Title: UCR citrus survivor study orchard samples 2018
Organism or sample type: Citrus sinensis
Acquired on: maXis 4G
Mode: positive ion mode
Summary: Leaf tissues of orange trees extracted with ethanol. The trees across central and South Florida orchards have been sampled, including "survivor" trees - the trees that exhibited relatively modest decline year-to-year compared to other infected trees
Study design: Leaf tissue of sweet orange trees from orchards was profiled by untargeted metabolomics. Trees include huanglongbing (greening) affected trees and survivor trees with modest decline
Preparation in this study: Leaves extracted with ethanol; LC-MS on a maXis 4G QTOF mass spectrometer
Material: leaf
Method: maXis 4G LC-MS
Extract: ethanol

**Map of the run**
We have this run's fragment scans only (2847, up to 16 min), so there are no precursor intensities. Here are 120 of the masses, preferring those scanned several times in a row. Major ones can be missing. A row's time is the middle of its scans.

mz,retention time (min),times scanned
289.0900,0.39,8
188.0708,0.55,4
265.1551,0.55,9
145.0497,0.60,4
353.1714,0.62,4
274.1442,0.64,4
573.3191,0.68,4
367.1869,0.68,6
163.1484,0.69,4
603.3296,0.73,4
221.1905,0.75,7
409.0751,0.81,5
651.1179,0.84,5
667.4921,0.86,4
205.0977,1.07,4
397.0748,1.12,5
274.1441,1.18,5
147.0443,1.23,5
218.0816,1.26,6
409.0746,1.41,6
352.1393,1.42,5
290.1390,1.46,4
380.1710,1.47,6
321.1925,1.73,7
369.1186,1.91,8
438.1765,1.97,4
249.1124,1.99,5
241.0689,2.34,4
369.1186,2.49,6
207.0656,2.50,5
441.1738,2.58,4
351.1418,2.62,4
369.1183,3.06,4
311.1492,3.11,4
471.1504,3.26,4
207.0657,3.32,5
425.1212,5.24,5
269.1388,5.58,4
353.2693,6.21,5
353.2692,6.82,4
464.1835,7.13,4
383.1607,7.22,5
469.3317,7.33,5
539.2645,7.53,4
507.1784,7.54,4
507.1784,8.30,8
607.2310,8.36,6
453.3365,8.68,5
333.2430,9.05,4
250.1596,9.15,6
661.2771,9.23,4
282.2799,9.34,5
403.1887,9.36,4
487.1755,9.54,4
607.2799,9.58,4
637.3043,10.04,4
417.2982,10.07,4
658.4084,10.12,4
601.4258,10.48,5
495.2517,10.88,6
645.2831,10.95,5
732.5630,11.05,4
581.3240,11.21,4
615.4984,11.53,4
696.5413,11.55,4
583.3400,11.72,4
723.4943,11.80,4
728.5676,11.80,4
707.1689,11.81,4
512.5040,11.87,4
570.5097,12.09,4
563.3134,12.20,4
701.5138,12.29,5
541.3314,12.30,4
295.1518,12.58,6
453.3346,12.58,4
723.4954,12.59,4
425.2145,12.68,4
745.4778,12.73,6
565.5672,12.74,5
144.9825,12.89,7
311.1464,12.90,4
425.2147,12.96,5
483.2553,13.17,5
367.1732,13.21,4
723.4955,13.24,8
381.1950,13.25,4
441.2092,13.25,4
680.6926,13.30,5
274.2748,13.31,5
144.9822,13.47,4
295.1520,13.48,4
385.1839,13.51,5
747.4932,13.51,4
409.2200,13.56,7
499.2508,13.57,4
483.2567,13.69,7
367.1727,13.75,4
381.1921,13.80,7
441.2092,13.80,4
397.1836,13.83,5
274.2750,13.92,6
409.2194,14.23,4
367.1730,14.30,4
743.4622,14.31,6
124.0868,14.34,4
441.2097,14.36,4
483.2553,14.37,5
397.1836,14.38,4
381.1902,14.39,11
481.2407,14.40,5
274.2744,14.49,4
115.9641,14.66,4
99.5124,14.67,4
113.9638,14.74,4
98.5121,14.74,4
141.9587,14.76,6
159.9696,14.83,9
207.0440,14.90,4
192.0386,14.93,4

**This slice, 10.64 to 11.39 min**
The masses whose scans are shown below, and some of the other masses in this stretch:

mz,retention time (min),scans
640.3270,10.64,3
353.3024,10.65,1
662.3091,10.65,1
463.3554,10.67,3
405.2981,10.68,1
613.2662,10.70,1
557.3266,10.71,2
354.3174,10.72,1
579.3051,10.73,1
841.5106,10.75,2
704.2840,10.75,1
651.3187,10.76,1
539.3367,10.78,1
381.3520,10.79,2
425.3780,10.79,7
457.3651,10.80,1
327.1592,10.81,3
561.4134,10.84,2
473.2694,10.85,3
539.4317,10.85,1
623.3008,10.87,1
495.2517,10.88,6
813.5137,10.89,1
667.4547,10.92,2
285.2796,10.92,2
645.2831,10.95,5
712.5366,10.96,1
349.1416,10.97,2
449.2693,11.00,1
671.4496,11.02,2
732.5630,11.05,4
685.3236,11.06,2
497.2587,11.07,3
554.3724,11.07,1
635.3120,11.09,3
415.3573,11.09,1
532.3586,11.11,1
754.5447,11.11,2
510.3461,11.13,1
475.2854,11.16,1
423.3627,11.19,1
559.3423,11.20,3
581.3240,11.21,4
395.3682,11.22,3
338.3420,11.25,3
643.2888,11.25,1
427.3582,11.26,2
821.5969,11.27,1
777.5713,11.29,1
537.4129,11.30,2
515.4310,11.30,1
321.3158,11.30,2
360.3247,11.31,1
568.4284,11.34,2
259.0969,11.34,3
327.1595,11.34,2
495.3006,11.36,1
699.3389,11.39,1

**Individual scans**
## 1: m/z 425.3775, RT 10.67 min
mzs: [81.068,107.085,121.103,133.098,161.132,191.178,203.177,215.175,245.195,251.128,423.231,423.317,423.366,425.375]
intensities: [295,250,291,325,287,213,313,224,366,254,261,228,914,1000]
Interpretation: By mass alone: 161.132 C12H17+.

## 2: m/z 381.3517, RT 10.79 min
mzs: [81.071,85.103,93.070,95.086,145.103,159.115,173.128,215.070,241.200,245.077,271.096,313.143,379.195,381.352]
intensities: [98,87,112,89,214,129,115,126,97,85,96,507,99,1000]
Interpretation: Ion formula probably C28H45+. A better scan would help confirm this.

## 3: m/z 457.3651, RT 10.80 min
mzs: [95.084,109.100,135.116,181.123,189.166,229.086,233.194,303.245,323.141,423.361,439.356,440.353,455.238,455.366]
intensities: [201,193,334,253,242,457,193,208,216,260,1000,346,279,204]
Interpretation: Unassigned.

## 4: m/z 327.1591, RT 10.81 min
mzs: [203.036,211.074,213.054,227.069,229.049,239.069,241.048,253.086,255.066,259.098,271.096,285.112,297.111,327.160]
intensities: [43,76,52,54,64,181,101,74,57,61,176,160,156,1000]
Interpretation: Likely formula C20H22O4 ([M+H]+, ion C20H23O4+).

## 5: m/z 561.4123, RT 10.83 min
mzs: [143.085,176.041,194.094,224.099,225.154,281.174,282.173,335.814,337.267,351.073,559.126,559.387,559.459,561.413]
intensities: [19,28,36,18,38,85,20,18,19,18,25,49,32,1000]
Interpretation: Ion formula probably C32H58NaO6+. This ion alone may not settle the call.

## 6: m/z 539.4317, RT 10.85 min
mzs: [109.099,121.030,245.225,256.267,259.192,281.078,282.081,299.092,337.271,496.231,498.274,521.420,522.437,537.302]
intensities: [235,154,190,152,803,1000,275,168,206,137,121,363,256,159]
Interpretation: Ion formula probably C32H59O6+. A better scan would help confirm this.

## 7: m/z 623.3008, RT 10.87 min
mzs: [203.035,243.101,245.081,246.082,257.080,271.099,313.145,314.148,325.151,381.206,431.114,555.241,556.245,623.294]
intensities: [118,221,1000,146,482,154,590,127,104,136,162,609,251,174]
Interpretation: Likely formula C39H42O7 ([M+H]+, ion C39H43O7+).
Peaks: 203.035: C11H7O4+ | 243.101: C15H15O3+ | 245.081: C14H13O4+ | 257.080: C15H13O4+ | 313.145: C19H21O4+ | 381.206: C24H29O4+ | 431.114: C25H19O7+ | 623.294: C39H43O7+ (precursor)

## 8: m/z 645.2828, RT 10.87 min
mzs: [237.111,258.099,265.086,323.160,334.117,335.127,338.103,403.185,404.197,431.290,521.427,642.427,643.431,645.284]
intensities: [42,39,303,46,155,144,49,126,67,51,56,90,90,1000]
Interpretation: Composition C39H42NaO7+; not identified further. A better scan would help confirm this.

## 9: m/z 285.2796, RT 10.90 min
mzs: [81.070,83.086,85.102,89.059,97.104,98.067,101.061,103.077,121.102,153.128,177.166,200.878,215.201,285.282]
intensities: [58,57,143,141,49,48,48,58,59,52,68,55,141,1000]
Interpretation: By mass alone: 85.102 C6H13+, 83.086 C6H11+, 81.070 C6H9+.

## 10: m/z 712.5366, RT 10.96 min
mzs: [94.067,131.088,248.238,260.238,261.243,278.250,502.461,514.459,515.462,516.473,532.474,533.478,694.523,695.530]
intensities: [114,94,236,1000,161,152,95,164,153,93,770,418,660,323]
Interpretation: A weak lead: HexCer 34:3;O3, C40H73NO9, [M+H]+.
Peaks: 248.238: C17H30N+ | 260.238: C18H30N+ | 502.461: C33H60NO2+ | 515.462: C38H59+ | 532.474: C34H62NO3+ | 533.478: C31H65O6+

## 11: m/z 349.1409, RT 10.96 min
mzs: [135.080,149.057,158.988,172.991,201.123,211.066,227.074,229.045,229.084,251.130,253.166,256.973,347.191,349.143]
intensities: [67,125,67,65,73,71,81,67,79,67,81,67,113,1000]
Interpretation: Ion formula probably C20H22NaO4+. This ion alone may not settle the call.

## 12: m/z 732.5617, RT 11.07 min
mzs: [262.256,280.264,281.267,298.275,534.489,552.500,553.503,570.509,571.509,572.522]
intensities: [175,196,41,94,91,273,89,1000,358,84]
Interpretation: Likely formula C40H77NO10 ([M+H]+, ion C40H78NO10+).
Peaks: 280.264: C18H34NO+ | 298.275: C18H36NO2+ | 534.489: C34H64NO3+ | 552.500: C34H66NO4+ | 570.509: C34H68NO5+ | 571.509: C38H67O3+

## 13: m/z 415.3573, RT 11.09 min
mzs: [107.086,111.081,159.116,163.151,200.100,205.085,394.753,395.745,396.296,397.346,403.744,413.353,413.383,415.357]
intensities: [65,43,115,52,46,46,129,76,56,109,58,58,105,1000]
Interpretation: Ion formula probably C28H47O2+.

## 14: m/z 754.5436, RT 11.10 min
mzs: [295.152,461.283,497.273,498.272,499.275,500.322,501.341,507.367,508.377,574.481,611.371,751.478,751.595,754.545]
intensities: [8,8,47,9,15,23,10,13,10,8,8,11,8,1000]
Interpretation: Appears at about the same time as scan 12, and the two masses fit one molecule, C40H77NO10, as [M+H]+ there and [M+Na]+ here. So this ion is probably C40H77NNaO10+.

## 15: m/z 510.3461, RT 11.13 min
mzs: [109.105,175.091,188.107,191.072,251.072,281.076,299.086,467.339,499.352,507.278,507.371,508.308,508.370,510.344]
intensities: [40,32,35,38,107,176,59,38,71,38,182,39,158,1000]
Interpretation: Mass differences fit HNCO to 467.339.

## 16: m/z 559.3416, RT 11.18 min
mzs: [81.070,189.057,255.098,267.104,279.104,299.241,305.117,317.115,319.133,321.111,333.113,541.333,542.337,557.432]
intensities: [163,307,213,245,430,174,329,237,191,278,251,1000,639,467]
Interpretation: By mass alone: 81.070 C6H9+.

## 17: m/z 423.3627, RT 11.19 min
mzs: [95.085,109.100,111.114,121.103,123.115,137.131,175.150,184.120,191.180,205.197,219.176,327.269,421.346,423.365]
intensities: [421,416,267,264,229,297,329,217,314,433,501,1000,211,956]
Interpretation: Ion formula probably C30H47O+.

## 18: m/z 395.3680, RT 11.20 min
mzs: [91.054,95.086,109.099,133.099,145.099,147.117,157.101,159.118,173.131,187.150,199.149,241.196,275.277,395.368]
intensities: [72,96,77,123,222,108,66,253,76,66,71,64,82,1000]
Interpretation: Composition C29H47+; not identified further. A better scan would help confirm this.

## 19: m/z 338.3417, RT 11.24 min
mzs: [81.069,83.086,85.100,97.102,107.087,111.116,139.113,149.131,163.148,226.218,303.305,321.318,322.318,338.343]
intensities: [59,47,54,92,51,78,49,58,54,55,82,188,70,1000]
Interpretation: Composition C22H44NO+; not identified further.

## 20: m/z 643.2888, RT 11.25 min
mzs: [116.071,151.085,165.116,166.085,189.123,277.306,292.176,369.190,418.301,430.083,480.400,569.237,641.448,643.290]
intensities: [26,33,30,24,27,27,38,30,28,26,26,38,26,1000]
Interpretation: Ion formula probably C37H40N4NaO5+. This ion alone may not settle the call.
Peaks: 116.071: C5H10NO2+ | 151.085: C6H12N2NaO+ | 165.116: C10H15NO+• | 166.085: C7H10N4O+• | 189.123: C8H17N2O3+ | 369.190: C18H26N4NaO3+ | 643.290: C37H40N4NaO5+ (precursor)

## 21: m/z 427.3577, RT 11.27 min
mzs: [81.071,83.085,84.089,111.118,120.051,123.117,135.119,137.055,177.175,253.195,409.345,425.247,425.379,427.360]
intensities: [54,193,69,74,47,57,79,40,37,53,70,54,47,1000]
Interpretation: Composition C29H47O2+; not identified further.

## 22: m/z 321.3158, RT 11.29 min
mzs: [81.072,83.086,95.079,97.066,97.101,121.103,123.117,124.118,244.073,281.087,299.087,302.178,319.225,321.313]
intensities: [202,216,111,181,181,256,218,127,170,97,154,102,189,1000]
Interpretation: By mass alone: 123.117 C9H15+, 97.101 C7H13+, 83.086 C6H11+.

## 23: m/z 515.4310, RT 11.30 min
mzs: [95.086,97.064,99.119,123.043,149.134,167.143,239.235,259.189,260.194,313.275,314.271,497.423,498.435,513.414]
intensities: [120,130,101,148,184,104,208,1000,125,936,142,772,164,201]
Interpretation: By mass alone: 95.086 C7H11+.

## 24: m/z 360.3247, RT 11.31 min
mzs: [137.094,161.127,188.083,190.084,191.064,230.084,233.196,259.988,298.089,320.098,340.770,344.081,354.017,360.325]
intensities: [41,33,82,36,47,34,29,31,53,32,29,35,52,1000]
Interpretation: Composition C22H43NNaO+; not identified further. This ion alone may not settle the call.

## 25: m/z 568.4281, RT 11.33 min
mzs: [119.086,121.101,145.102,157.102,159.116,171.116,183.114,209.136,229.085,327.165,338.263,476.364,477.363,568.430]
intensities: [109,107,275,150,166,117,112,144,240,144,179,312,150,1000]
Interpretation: Mass differences fit C3H9NO2 to 477.363. By mass alone: 171.116 C13H15+, 121.101 C9H13+, 119.086 C9H11+.

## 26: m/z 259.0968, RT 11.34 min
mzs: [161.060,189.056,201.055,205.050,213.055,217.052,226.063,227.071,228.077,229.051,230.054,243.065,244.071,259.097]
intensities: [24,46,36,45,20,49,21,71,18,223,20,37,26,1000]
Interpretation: Likely formula C15H14O4 ([M+H]+, ion C15H15O4+).

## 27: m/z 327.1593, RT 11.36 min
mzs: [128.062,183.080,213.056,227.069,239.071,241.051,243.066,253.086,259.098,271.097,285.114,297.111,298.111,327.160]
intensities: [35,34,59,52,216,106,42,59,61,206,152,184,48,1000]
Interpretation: Likely formula C20H22O4 ([M+H]+, ion C20H23O4+).

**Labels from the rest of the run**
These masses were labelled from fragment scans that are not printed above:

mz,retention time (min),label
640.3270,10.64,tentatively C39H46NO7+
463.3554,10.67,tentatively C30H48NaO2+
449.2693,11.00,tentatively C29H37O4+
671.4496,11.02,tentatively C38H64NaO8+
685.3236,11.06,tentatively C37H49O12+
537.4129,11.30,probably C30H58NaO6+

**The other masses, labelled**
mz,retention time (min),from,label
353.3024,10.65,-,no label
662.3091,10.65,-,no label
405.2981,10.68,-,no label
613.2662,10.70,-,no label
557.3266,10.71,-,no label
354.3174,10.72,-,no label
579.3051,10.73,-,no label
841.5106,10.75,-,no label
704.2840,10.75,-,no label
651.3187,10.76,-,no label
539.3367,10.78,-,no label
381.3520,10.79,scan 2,tentatively C28H45+
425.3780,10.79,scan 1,no label
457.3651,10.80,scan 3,no label
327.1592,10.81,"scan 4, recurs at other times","probably C20H22O4 [M+H]+ (perhaps background, or a peak's tail)"
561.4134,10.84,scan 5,tentatively C32H58NaO6+
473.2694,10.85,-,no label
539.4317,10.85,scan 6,tentatively C32H59O6+
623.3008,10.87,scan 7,probably C39H42O7 [M+H]+
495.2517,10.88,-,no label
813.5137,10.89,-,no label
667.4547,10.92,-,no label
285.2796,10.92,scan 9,no label
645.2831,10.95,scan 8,probably C39H42NaO7+
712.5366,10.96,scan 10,"tentatively HexCer 34:3;O3, C40H73NO9 [M+H]+"
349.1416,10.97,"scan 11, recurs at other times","tentatively C20H22NaO4+ (perhaps background, or a peak's tail)"
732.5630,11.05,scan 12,probably C40H77NO10 [M+H]+
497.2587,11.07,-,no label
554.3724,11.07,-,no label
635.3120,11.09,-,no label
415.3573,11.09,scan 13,tentatively C28H47O2+
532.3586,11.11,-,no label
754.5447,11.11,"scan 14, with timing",probably [M+Na]+ of the molecule that gives 732.5630 (C40H77NO10)
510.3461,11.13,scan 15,no label
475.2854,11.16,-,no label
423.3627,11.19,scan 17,tentatively C30H47O+
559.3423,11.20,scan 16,no label
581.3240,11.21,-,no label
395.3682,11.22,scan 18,probably C29H47+
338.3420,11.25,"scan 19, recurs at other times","probably C22H44NO+ (perhaps background, or a peak's tail)"
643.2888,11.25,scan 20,tentatively C37H40N4NaO5+
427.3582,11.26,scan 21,probably C29H47O2+
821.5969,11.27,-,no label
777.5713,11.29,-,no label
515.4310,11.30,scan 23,no label
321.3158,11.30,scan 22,no label
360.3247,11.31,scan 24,probably C22H43NNaO+
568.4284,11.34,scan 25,no label
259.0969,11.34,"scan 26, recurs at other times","probably C15H14O4 [M+H]+ (perhaps background, or a peak's tail)"
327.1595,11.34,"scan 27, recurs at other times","probably C20H22O4 [M+H]+ (perhaps background, or a peak's tail)"
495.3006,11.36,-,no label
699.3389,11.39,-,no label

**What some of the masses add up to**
- At 11.05 min, 2 masses probably come from one molecule, C40H77NO10: 732.5630 [M+H]+ and 754.5447 [M+Na]+.